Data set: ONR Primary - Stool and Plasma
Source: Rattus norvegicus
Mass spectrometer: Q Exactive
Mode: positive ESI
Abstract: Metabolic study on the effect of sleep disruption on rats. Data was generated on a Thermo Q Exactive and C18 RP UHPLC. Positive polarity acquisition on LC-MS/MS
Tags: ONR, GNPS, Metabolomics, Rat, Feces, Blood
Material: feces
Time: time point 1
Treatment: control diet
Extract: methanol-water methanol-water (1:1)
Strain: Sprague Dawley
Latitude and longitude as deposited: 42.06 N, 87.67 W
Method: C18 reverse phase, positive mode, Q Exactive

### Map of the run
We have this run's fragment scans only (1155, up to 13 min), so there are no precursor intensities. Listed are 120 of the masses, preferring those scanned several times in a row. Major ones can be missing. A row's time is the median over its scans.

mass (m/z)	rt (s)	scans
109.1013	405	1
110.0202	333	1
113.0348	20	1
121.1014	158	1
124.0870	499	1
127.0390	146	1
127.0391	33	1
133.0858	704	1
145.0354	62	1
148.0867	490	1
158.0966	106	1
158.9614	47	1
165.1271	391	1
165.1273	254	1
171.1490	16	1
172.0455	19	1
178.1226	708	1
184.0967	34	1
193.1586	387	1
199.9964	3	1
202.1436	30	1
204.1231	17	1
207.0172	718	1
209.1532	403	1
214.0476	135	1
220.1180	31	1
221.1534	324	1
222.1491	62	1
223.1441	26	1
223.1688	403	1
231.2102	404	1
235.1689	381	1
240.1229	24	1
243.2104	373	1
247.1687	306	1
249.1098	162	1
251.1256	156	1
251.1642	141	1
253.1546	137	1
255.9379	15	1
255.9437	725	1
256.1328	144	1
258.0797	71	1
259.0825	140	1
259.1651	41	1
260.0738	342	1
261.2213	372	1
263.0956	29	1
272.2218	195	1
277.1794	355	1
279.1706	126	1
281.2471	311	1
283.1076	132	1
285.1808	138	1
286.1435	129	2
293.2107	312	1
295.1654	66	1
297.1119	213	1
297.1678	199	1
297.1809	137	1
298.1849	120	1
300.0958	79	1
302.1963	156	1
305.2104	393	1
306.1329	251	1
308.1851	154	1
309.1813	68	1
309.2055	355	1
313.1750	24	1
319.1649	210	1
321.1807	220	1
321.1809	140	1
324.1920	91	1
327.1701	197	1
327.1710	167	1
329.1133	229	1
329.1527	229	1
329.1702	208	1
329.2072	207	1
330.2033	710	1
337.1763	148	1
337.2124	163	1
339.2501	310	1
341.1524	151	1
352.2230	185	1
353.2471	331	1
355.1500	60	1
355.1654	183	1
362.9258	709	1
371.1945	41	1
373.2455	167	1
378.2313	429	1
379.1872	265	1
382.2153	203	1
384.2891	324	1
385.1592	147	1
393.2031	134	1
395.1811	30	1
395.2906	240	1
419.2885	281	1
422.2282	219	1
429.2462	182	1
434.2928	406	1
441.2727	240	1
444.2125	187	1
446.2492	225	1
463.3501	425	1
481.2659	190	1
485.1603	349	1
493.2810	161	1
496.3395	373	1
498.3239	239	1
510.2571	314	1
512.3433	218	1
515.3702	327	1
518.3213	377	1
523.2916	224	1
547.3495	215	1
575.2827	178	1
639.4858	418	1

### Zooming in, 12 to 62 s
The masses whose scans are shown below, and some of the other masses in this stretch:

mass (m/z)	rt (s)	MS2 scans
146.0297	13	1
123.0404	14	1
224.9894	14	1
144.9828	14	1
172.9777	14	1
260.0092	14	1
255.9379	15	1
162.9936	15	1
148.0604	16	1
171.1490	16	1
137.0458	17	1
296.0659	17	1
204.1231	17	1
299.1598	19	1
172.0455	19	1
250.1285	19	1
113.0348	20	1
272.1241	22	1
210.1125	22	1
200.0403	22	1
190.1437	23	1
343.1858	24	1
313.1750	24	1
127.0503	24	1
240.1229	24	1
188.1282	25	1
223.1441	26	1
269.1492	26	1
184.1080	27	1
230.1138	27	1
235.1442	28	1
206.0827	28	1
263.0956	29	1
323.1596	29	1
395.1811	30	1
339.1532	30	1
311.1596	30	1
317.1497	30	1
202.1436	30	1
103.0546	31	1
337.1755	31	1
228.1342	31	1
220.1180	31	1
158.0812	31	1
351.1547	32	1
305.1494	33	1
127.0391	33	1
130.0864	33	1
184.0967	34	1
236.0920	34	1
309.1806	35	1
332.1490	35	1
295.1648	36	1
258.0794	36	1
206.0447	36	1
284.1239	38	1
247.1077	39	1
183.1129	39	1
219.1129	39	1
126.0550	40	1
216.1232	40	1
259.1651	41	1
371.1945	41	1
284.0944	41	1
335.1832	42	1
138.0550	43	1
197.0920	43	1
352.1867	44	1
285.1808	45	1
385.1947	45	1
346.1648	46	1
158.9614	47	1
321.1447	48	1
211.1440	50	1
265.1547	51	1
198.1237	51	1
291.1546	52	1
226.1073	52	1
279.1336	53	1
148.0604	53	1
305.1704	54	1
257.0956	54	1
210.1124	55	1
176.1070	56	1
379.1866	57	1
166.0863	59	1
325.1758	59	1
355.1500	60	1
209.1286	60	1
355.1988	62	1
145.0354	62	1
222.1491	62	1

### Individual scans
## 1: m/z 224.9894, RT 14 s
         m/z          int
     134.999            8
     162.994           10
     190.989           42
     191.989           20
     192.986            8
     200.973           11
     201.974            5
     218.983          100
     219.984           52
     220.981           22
Reads as iron adduct ion (FeC8H11NOS+).

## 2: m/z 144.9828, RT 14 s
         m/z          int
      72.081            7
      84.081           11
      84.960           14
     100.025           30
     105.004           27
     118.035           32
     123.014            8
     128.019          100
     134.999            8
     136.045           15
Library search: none. No confident formula.

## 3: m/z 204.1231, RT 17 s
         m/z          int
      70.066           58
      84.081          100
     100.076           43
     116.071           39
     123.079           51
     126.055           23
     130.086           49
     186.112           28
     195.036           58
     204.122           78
Ion formula C9H18NO4+; adduct and structure open.
Peak formulas, by exact mass: 70.066 = C4H8N+; 84.081 = C5H10N+; 100.076 = C5H10NO+; 116.071 = C5H10NO2+ (C4H8O2 lost); 126.055 = C6H8NO2+; 130.086 = C6H12NO2+ (C3H6O2 lost); 186.112 = C9H16NO3+ (H2O lost); 204.122 = C9H18NO4+ (precursor)

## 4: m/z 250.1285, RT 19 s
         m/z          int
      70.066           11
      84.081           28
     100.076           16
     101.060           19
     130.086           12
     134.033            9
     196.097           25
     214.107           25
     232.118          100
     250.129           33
Likely formula C10H19NO6 ([M+H]+, ion C10H20NO6+).
Candidates for C10H19NO6 [M+H]+, with the chance of each: CC(C)C(NCC1(O)OCC(O)C1O)C(=O)O (in silico) (12%); CC(C)C(NCC(=O)C(O)C(O)CO)C(=O)O (8%); something else (80%)
Peak formulas, by exact mass: 70.066 = C4H8N+; 84.081 = C5H10N+; 100.076 = C5H10NO+; 101.060 = C5H9O2+; 130.086 = C6H12NO2+; 196.097 = C10H14NO3+ (3 H2O lost); 214.107 = C10H16NO4+ (2 H2O lost); 232.118 = C10H18NO5+ (H2O lost); 250.129 = C10H20NO6+ (precursor)

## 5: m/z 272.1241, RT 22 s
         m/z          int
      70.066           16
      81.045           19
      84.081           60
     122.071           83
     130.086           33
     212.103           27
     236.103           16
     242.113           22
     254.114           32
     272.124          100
Ion formula C11H18N3O5+; adduct and structure open.
Peak formulas, by exact mass: 70.066 = C4H8N+; 81.045 = C4H5N2+; 84.081 = C5H10N+; 122.071 = C6H8N3+; 130.086 = C6H12NO2+; 212.103 = C9H14N3O3+ (C2H4O2 lost); 236.103 = C11H14N3O3+ (2 H2O lost); 242.113 = C10H16N3O4+ (CH2O lost); 254.114 = C11H16N3O4+ (H2O lost); 272.124 = C11H18N3O5+ (precursor)

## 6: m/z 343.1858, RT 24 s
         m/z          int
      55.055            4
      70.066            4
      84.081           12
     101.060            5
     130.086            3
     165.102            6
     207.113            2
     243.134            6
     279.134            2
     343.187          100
Best ion formula, uncertain: C16H27N2O6+. This ion alone may not settle the call.
Peak formulas, by exact mass: 55.055 = C4H7+; 70.066 = C4H8N+; 84.081 = C5H10N+; 101.060 = C5H9O2+; 130.086 = C6H12NO2+; 165.102 = C9H13N2O+; 207.113 = C11H15N2O2+; 243.134 = C11H19N2O4+; 279.134 = C14H19N2O4+; 343.187 = C16H27N2O6+ (precursor)

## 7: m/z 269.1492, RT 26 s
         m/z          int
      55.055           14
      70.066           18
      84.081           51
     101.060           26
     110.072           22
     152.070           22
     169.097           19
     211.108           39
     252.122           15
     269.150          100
Best ion formula, uncertain: C13H21N2O4+.
Peak formulas, by exact mass: 55.055 = C4H7+; 70.066 = C4H8N+; 84.081 = C5H10N+; 101.060 = C5H9O2+; 152.070 = C8H10NO2+; 169.097 = C8H13N2O2+; 211.108 = C10H15N2O3+ (C3H6O lost); 269.150 = C13H21N2O4+ (precursor)

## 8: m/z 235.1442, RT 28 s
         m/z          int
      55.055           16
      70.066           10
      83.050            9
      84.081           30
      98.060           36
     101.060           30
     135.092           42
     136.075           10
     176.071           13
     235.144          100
Best ion formula, uncertain: C13H19N2O2+. This ion alone may not settle the call.
Peak formulas, by exact mass: 55.055 = C4H7+; 70.066 = C4H8N+; 83.050 = C5H7O+; 84.081 = C5H10N+; 98.060 = C5H8NO+; 101.060 = C5H9O2+; 135.092 = C8H11N2+; 136.075 = C8H10NO+ (C5H9NO lost); 176.071 = C10H10NO2+ (C3H9N lost); 235.144 = C13H19N2O2+ (precursor)

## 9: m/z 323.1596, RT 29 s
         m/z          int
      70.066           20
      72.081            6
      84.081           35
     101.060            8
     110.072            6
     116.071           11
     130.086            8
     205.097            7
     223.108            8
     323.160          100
Best ion formula, uncertain: C16H23N2O5+. This ion alone may not settle the call.
Peak formulas, by exact mass: 70.066 = C4H8N+; 72.081 = C4H10N+; 84.081 = C5H10N+; 101.060 = C5H9O2+; 116.071 = C5H10NO2+; 130.086 = C6H12NO2+; 205.097 = C11H13N2O2+; 223.108 = C11H15N2O3+; 323.160 = C16H23N2O5+ (precursor)

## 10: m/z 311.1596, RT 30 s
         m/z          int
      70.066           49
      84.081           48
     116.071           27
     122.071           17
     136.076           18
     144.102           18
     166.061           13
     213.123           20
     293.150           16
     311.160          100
Likely formula C15H22N2O5 ([M+H]+, ion C15H23N2O5+).
Candidates for C15H22N2O5 [M+H]+, with the chance of each: NCCCCC(NC(Cc1ccc(O)cc1)C(=O)O)C(=O)O (11%); something else (89%)
Peak formulas, by exact mass: 70.066 = C4H8N+; 84.081 = C5H10N+; 116.071 = C5H10NO2+; 136.076 = C8H10NO+; 144.102 = C7H14NO2+; 213.123 = C10H17N2O3+ (C5H6O2 lost); 293.150 = C15H21N2O4+ (H2O lost); 311.160 = C15H23N2O5+ (precursor)

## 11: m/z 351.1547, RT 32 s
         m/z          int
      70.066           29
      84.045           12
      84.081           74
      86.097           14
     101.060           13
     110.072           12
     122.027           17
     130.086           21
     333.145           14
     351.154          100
Best ion formula, uncertain: C17H23N2O6+.
Peak formulas, by exact mass: 70.066 = C4H8N+; 84.045 = C4H6NO+; 84.081 = C5H10N+; 86.097 = C5H12N+; 101.060 = C5H9O2+; 130.086 = C6H12NO2+; 333.145 = C17H21N2O5+ (H2O lost); 351.154 = C17H23N2O6+ (precursor)

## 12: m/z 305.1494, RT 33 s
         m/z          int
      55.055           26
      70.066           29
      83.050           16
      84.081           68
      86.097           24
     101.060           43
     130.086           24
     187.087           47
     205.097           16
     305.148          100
Formula C16H20N2O4 ([M+H]+), rings plus double bonds: 8. No structure assigned.
Peak formulas, by exact mass: 55.055 = C4H7+; 70.066 = C4H8N+; 83.050 = C5H7O+; 84.081 = C5H10N+; 86.097 = C5H12N+; 101.060 = C5H9O2+; 130.086 = C6H12NO2+; 187.087 = C11H11N2O+; 205.097 = C11H13N2O2+; 305.148 = C16H21N2O4+ (precursor)

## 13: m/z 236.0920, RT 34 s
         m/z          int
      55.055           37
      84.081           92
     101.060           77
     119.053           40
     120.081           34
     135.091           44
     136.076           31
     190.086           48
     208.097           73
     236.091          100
Best ion formula, uncertain: C12H14NO4+.
Peak formulas, by exact mass: 55.055 = C4H7+; 84.081 = C5H10N+; 101.060 = C5H9O2+; 120.081 = C8H10N+; 136.076 = C8H10NO+; 190.086 = C11H12NO2+ (CH2O2 lost); 208.097 = C11H14NO3+ (CO lost); 236.091 = C12H14NO4+ (precursor)

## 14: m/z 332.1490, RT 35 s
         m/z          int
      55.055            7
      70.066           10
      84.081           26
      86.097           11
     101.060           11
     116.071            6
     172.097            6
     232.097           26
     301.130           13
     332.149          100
Best ion formula, uncertain: C18H22NO5+.
Peak formulas, by exact mass: 55.055 = C4H7+; 70.066 = C4H8N+; 84.081 = C5H10N+; 86.097 = C5H12N+; 101.060 = C5H9O2+; 116.071 = C5H10NO2+; 172.097 = C8H14NO3+; 232.097 = C13H14NO3+; 301.130 = C17H19NO4+•; 332.149 = C18H22NO5+ (precursor)

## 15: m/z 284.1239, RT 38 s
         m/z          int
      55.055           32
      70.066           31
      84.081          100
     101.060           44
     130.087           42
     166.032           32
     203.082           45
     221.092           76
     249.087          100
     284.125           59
Ion formula C12H18N3O5+; adduct and structure open. Likely class: Carboxylic acids and derivatives.
Peak formulas, by exact mass: 55.055 = C4H7+; 70.066 = C4H8N+; 84.081 = C5H10N+; 101.060 = C5H9O2+; 130.087 = C6H12NO2+; 203.082 = C11H11N2O2+; 221.092 = C11H13N2O3+ (CH5NO2 lost); 249.087 = C12H13N2O4+ (H2O + NH3 lost); 284.125 = C12H18N3O5+ (precursor)

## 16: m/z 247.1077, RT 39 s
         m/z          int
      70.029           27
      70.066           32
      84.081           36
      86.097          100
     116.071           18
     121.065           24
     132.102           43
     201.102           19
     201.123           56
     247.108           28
Best ion formula, uncertain: C13H15N2O3+.

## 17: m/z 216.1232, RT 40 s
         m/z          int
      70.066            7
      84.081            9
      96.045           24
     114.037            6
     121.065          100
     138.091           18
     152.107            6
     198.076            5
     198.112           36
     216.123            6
Likely formula C10H17NO4 ([M+H]+, ion C10H18NO4+).
Peak formulas, by exact mass: 70.066 = C4H8N+; 84.081 = C5H10N+; 96.045 = C5H6NO+; 121.065 = C8H9O+; 138.091 = C8H12NO+ (C2H6O3 lost); 152.107 = C9H14NO+ (CH2O2 + H2O lost); 198.112 = C10H16NO3+ (H2O lost); 216.123 = C10H18NO4+ (precursor)

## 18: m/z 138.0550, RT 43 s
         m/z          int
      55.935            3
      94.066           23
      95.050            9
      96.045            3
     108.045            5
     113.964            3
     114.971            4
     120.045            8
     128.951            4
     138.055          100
Ion formula C7H8NO2+; adduct and structure open.
Peak formulas, by exact mass: 94.066 = C6H8N+ (CO2 lost); 95.050 = C6H7O+ (HNCO lost); 96.045 = C5H6NO+ (C2H2O lost); 108.045 = C6H6NO+ (CH2O lost); 120.045 = C7H6NO+ (H2O lost); 138.055 = C7H8NO2+ (precursor)

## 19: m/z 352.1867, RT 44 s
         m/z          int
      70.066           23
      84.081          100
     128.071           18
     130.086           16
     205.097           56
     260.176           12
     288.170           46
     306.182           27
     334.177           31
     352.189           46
Ion formula C17H26N3O5+; adduct and structure open. Likely class: Carboxylic acids and derivatives.
Peak formulas, by exact mass: 70.066 = C4H8N+; 84.081 = C5H10N+; 128.071 = C6H10NO2+; 130.086 = C6H12NO2+; 205.097 = C11H13N2O2+; 260.176 = C15H22N3O+ (C2H4O4 lost); 288.170 = C16H22N3O2+ (CH2O2 + H2O lost); 306.182 = C16H24N3O3+ (CH2O2 lost); 334.177 = C17H24N3O4+ (H2O lost); 352.189 = C17H26N3O5+ (precursor)

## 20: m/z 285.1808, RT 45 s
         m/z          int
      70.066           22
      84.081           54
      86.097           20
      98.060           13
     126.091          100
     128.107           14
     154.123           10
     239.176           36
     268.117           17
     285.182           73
Likely formula C14H24N2O4 ([M+H]+, ion C14H25N2O4+). Likely class: Carboxylic acids and derivatives.
Peak formulas, by exact mass: 70.066 = C4H8N+; 84.081 = C5H10N+; 86.097 = C5H12N+; 98.060 = C5H8NO+; 126.091 = C7H12NO+; 128.107 = C7H14NO+; 154.123 = C9H16NO+; 239.176 = C13H23N2O2+ (CH2O2 lost); 285.182 = C14H25N2O4+ (precursor)

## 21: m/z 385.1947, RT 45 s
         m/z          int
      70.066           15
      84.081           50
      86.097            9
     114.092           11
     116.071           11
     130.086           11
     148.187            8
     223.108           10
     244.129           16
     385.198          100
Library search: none. Ranked ion formulas (unconfirmed): C22H29N2O2S+ 0.09. By mass alone: 130.086 C6H12NO2+, 116.071 C5H10NO2+, 114.092 C6H12NO+, 84.081 C5H10N+, 70.066 C4H8N+. Often a marker: 84.081 (lysine or pipecolate immonium), 70.066 (proline immonium); isomers are possible.

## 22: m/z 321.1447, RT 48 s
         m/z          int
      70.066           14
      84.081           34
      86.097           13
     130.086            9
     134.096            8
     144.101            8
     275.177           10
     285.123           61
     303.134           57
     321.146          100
Likely formula C16H20N2O5 ([M+H]+, ion C16H21N2O5+).
Candidates for C16H20N2O5 [M+H]+, with the chance of each: Cc1ncc(CO)c(Cc2nc(C)c(O)c(CO)c2CO)c1O (33%); CC1=C(O)C(=CO)C(CO)=CN1Cc1cnc(C)c(O)c1CO (13%); Cc1ncc(CO)c(CO)c1Oc1c(C)ncc(CO)c1CO (8%); Cc1ncc(Cc2nc(C)c(O)c(CO)c2CO)c(CO)c1O (4%); Cc1ncc(COCc2c(CO)cnc(C)c2O)c(CO)c1O (3%); something else (39%)
Peak formulas, by exact mass: 70.066 = C4H8N+; 84.081 = C5H10N+; 86.097 = C5H12N+; 130.086 = C6H12NO2+; 134.096 = C9H12N+; 144.101 = C7H14NO2+; 285.123 = C16H17N2O3+ (2 H2O lost); 303.134 = C16H19N2O4+ (H2O lost); 321.146 = C16H21N2O5+ (precursor)

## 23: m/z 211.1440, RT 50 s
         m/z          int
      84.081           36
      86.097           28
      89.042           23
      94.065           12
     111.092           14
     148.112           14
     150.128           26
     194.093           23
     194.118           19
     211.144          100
Ion formula C11H19N2O2+; adduct and structure open.
Peak formulas, by exact mass: 84.081 = C5H10N+; 86.097 = C5H12N+; 94.065 = C6H8N+; 111.092 = C6H11N2+; 148.112 = C10H14N+ (CH5NO2 lost); 150.128 = C10H16N+ (CH3NO2 lost); 194.118 = C11H16NO2+ (NH3 lost); 211.144 = C11H19N2O2+ (precursor)

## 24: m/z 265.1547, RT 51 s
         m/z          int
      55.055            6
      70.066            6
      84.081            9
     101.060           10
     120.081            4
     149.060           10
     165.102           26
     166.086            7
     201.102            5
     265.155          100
Ion formula C14H21N2O3+; adduct and structure open.
Peak formulas, by exact mass: 55.055 = C4H7+; 70.066 = C4H8N+; 84.081 = C5H10N+; 101.060 = C5H9O2+; 120.081 = C8H10N+; 149.060 = C9H9O2+; 165.102 = C9H13N2O+; 166.086 = C9H12NO2+ (C5H9NO lost); 201.102 = C12H13N2O+; 265.155 = C14H21N2O3+ (precursor)

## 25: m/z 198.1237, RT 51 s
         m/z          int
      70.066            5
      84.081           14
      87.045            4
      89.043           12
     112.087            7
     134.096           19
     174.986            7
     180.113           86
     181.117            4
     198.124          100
Likely formula C9H15N3O2 ([M+H]+, ion C9H16N3O2+).
Candidates for C9H15N3O2 [M+H]+, with the chance of each: O=C(O)CCCNCCc1cnc[nH]1 (in silico) (19%); something else (81%)
Peak formulas, by exact mass: 70.066 = C4H8N+; 84.081 = C5H10N+; 87.045 = C4H7O2+; 112.087 = C5H10N3+ (C4H6O2 lost); 180.113 = C9H14N3O+ (H2O lost); 198.124 = C9H16N3O2+ (precursor)

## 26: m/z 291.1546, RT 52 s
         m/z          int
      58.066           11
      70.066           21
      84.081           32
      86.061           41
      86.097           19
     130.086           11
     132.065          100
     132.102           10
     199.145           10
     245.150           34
Likely formula C12H22N2O6 ([M+H]+, ion C12H23N2O6+). Likely class: Carboxylic acids and derivatives.
Peak formulas, by exact mass: 58.066 = C3H8N+; 70.066 = C4H8N+; 84.081 = C5H10N+; 86.061 = C4H8NO+; 86.097 = C5H12N+; 130.086 = C6H12NO2+; 132.065 = C5H10NO3+; 132.102 = C6H14NO2+; 199.145 = C10H19N2O2+ (C2H4O4 lost); 245.150 = C11H21N2O4+ (CH2O2 lost)

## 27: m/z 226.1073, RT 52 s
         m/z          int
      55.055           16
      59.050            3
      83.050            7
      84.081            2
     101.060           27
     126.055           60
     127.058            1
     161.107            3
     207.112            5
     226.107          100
Likely formula C11H15NO4 ([M+H]+, ion C11H16NO4+).
Candidates for C11H15NO4 [M+H]+, with the chance of each: 5-(3-hydroxy-2-methyl-4-oxo-1-pyridinyl)pentanoic acid, Cc1c(O)c(=O)ccn1CCCCC(=O)O (17%); Cc1cc(O)cc(=O)n1CCCCC(=O)O (in silico) (6%); something else (77%)
Peak formulas, by exact mass: 55.055 = C4H7+; 59.050 = C3H7O+; 83.050 = C5H7O+; 101.060 = C5H9O2+; 126.055 = C6H8NO2+; 226.107 = C11H16NO4+ (precursor)

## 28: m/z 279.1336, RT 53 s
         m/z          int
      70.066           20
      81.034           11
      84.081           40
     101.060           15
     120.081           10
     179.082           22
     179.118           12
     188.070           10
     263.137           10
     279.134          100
Best ion formula, uncertain: C14H19N2O4+.
Peak formulas, by exact mass: 70.066 = C4H8N+; 81.034 = C5H5O+; 84.081 = C5H10N+; 101.060 = C5H9O2+; 120.081 = C8H10N+; 179.082 = C9H11N2O2+; 179.118 = C10H15N2O+; 279.134 = C14H19N2O4+ (precursor)

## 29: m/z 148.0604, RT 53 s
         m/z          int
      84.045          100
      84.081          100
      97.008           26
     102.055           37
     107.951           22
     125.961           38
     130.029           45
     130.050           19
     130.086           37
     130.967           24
[M+H]+ of C5H9NO4, probably glutamic acid, NC(CCC(=O)O)C(=O)O.

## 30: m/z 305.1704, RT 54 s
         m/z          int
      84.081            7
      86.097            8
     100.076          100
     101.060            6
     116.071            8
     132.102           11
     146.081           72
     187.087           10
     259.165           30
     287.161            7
Likely formula C13H24N2O6 ([M+H]+, ion C13H25N2O6+). Likely class: Carboxylic acids and derivatives.
Candidates for C13H24N2O6 [M+H]+, with the chance of each: CCC(C)C(NC(=O)C(NC(C)C(=O)O)C(C)O)C(=O)O (in silico) (5%); CCC(C)C(NC(=O)C(C)NC(C(=O)O)C(C)O)C(=O)O (in silico) (5%); something else (90%)
Peak formulas, by exact mass: 84.081 = C5H10N+; 86.097 = C5H12N+; 100.076 = C5H10NO+; 101.060 = C5H9O2+; 116.071 = C5H10NO2+; 132.102 = C6H14NO2+; 146.081 = C6H12NO3+; 187.087 = C11H11N2O+; 259.165 = C12H23N2O4+ (CH2O2 lost); 287.161 = C13H23N2O5+ (H2O lost)

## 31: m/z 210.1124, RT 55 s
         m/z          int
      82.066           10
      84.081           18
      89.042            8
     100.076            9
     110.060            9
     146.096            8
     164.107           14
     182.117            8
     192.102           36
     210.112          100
Likely formula C11H15NO3 ([M+H]+, ion C11H16NO3+).
Peak formulas, by exact mass: 82.066 = C5H8N+; 84.081 = C5H10N+; 100.076 = C5H10NO+; 110.060 = C6H8NO+; 146.096 = C10H12N+ (CH2O2 + H2O lost); 164.107 = C10H14NO+ (CH2O2 lost); 182.117 = C10H16NO2+ (CO lost); 192.102 = C11H14NO2+ (H2O lost); 210.112 = C11H16NO3+ (precursor)

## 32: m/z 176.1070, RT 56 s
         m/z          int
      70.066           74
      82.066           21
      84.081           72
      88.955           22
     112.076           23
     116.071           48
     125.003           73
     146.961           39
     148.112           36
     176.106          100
Best ion formula, uncertain: C11H14NO+.

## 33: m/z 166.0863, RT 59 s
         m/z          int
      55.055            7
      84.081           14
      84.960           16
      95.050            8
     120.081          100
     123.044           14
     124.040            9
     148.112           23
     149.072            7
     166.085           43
Likely formula C9H11NO2 ([M+H]+, ion C9H12NO2+).
Candidates for C9H11NO2 [M+H]+, with the chance of each: Phenylalanine, NC(Cc1ccccc1)C(=O)O (47%); something else (53%)
Peak formulas, by exact mass: 55.055 = C4H7+; 84.081 = C5H10N+ (C4H2O2 lost); 95.050 = C6H7O+ (C3H5NO lost); 120.081 = C8H10N+ (CH2O2 lost); 123.044 = C7H7O2+ (C2H5N lost); 124.040 = C6H6NO2+ (C3H6 lost); 166.085 = C9H12NO2+ (precursor)

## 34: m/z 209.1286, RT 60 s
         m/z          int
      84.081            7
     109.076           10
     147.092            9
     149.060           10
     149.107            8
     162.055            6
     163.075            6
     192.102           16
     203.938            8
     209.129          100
Ion formula C11H17N2O2+; adduct and structure open.
Peak formulas, by exact mass: 84.081 = C5H10N+; 109.076 = C6H9N2+; 147.092 = C9H11N2+ (C2H6O2 lost); 149.060 = C9H9O2+ (C2H8N2 lost); 149.107 = C9H13N2+ (C2H4O2 lost); 163.075 = C10H11O2+ (CH6N2 lost); 192.102 = C11H14NO2+ (NH3 lost); 209.129 = C11H17N2O2+ (precursor)

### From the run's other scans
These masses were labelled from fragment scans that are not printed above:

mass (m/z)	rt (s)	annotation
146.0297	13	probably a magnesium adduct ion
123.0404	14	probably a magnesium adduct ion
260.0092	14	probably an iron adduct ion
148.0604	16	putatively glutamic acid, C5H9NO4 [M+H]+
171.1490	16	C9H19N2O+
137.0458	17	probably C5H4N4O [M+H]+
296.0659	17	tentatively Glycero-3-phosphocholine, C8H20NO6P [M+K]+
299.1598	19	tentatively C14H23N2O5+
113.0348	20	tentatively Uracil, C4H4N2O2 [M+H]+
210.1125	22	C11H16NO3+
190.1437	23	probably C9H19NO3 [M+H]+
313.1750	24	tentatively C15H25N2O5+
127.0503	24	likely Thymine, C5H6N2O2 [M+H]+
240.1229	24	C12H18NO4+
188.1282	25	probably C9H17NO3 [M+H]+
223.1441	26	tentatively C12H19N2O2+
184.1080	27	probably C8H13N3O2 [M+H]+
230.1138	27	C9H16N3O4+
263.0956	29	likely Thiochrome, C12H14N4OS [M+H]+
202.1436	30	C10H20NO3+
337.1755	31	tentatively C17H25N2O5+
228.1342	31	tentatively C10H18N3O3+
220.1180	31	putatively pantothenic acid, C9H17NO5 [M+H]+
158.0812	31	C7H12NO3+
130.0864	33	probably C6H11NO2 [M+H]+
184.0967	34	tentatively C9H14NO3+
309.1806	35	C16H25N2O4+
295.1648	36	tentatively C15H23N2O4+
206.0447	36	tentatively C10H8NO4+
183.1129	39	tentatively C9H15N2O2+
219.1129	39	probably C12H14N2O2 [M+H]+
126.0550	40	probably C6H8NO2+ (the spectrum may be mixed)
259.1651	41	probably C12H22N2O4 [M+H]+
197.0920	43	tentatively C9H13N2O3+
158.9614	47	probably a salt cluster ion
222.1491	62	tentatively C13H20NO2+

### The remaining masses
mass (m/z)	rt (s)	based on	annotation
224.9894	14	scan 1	probably an iron adduct ion
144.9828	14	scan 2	no label
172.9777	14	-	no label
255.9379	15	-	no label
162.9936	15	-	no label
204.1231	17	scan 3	C9H18NO4+
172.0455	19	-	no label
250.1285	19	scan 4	probably C10H19NO6 [M+H]+
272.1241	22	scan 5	C11H18N3O5+
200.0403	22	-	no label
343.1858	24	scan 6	tentatively C16H27N2O6+
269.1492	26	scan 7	tentatively C13H21N2O4+
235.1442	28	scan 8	tentatively C13H19N2O2+
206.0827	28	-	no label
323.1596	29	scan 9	tentatively C16H23N2O5+
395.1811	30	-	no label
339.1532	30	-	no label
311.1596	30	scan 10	probably C15H22N2O5 [M+H]+
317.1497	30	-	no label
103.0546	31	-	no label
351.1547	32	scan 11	tentatively C17H23N2O6+
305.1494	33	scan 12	probably C16H20N2O4 [M+H]+
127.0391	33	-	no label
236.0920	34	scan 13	tentatively C12H14NO4+
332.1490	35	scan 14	tentatively C18H22NO5+
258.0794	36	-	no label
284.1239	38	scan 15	C12H18N3O5+
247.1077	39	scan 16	tentatively C13H15N2O3+
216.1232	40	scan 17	probably C10H17NO4 [M+H]+
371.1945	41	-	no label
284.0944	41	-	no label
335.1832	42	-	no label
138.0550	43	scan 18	C7H8NO2+
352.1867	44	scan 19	C17H26N3O5+
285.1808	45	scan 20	probably C14H24N2O4 [M+H]+
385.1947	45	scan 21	no label
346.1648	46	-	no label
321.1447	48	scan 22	probably C16H20N2O5 [M+H]+
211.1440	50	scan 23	C11H19N2O2+
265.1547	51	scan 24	C14H21N2O3+
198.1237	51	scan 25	probably C9H15N3O2 [M+H]+
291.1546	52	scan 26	probably C12H22N2O6 [M+H]+
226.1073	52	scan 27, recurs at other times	probably C11H15NO4 [M+H]+ (perhaps background, or a peak's tail)
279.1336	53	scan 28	tentatively C14H19N2O4+
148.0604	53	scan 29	likely glutamic acid, C5H9NO4 [M+H]+
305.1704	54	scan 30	probably C13H24N2O6 [M+H]+
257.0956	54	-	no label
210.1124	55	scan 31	probably C11H15NO3 [M+H]+
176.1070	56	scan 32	tentatively C11H14NO+
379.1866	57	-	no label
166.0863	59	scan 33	probably C9H11NO2 [M+H]+
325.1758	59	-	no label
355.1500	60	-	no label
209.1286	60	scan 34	C11H17N2O2+
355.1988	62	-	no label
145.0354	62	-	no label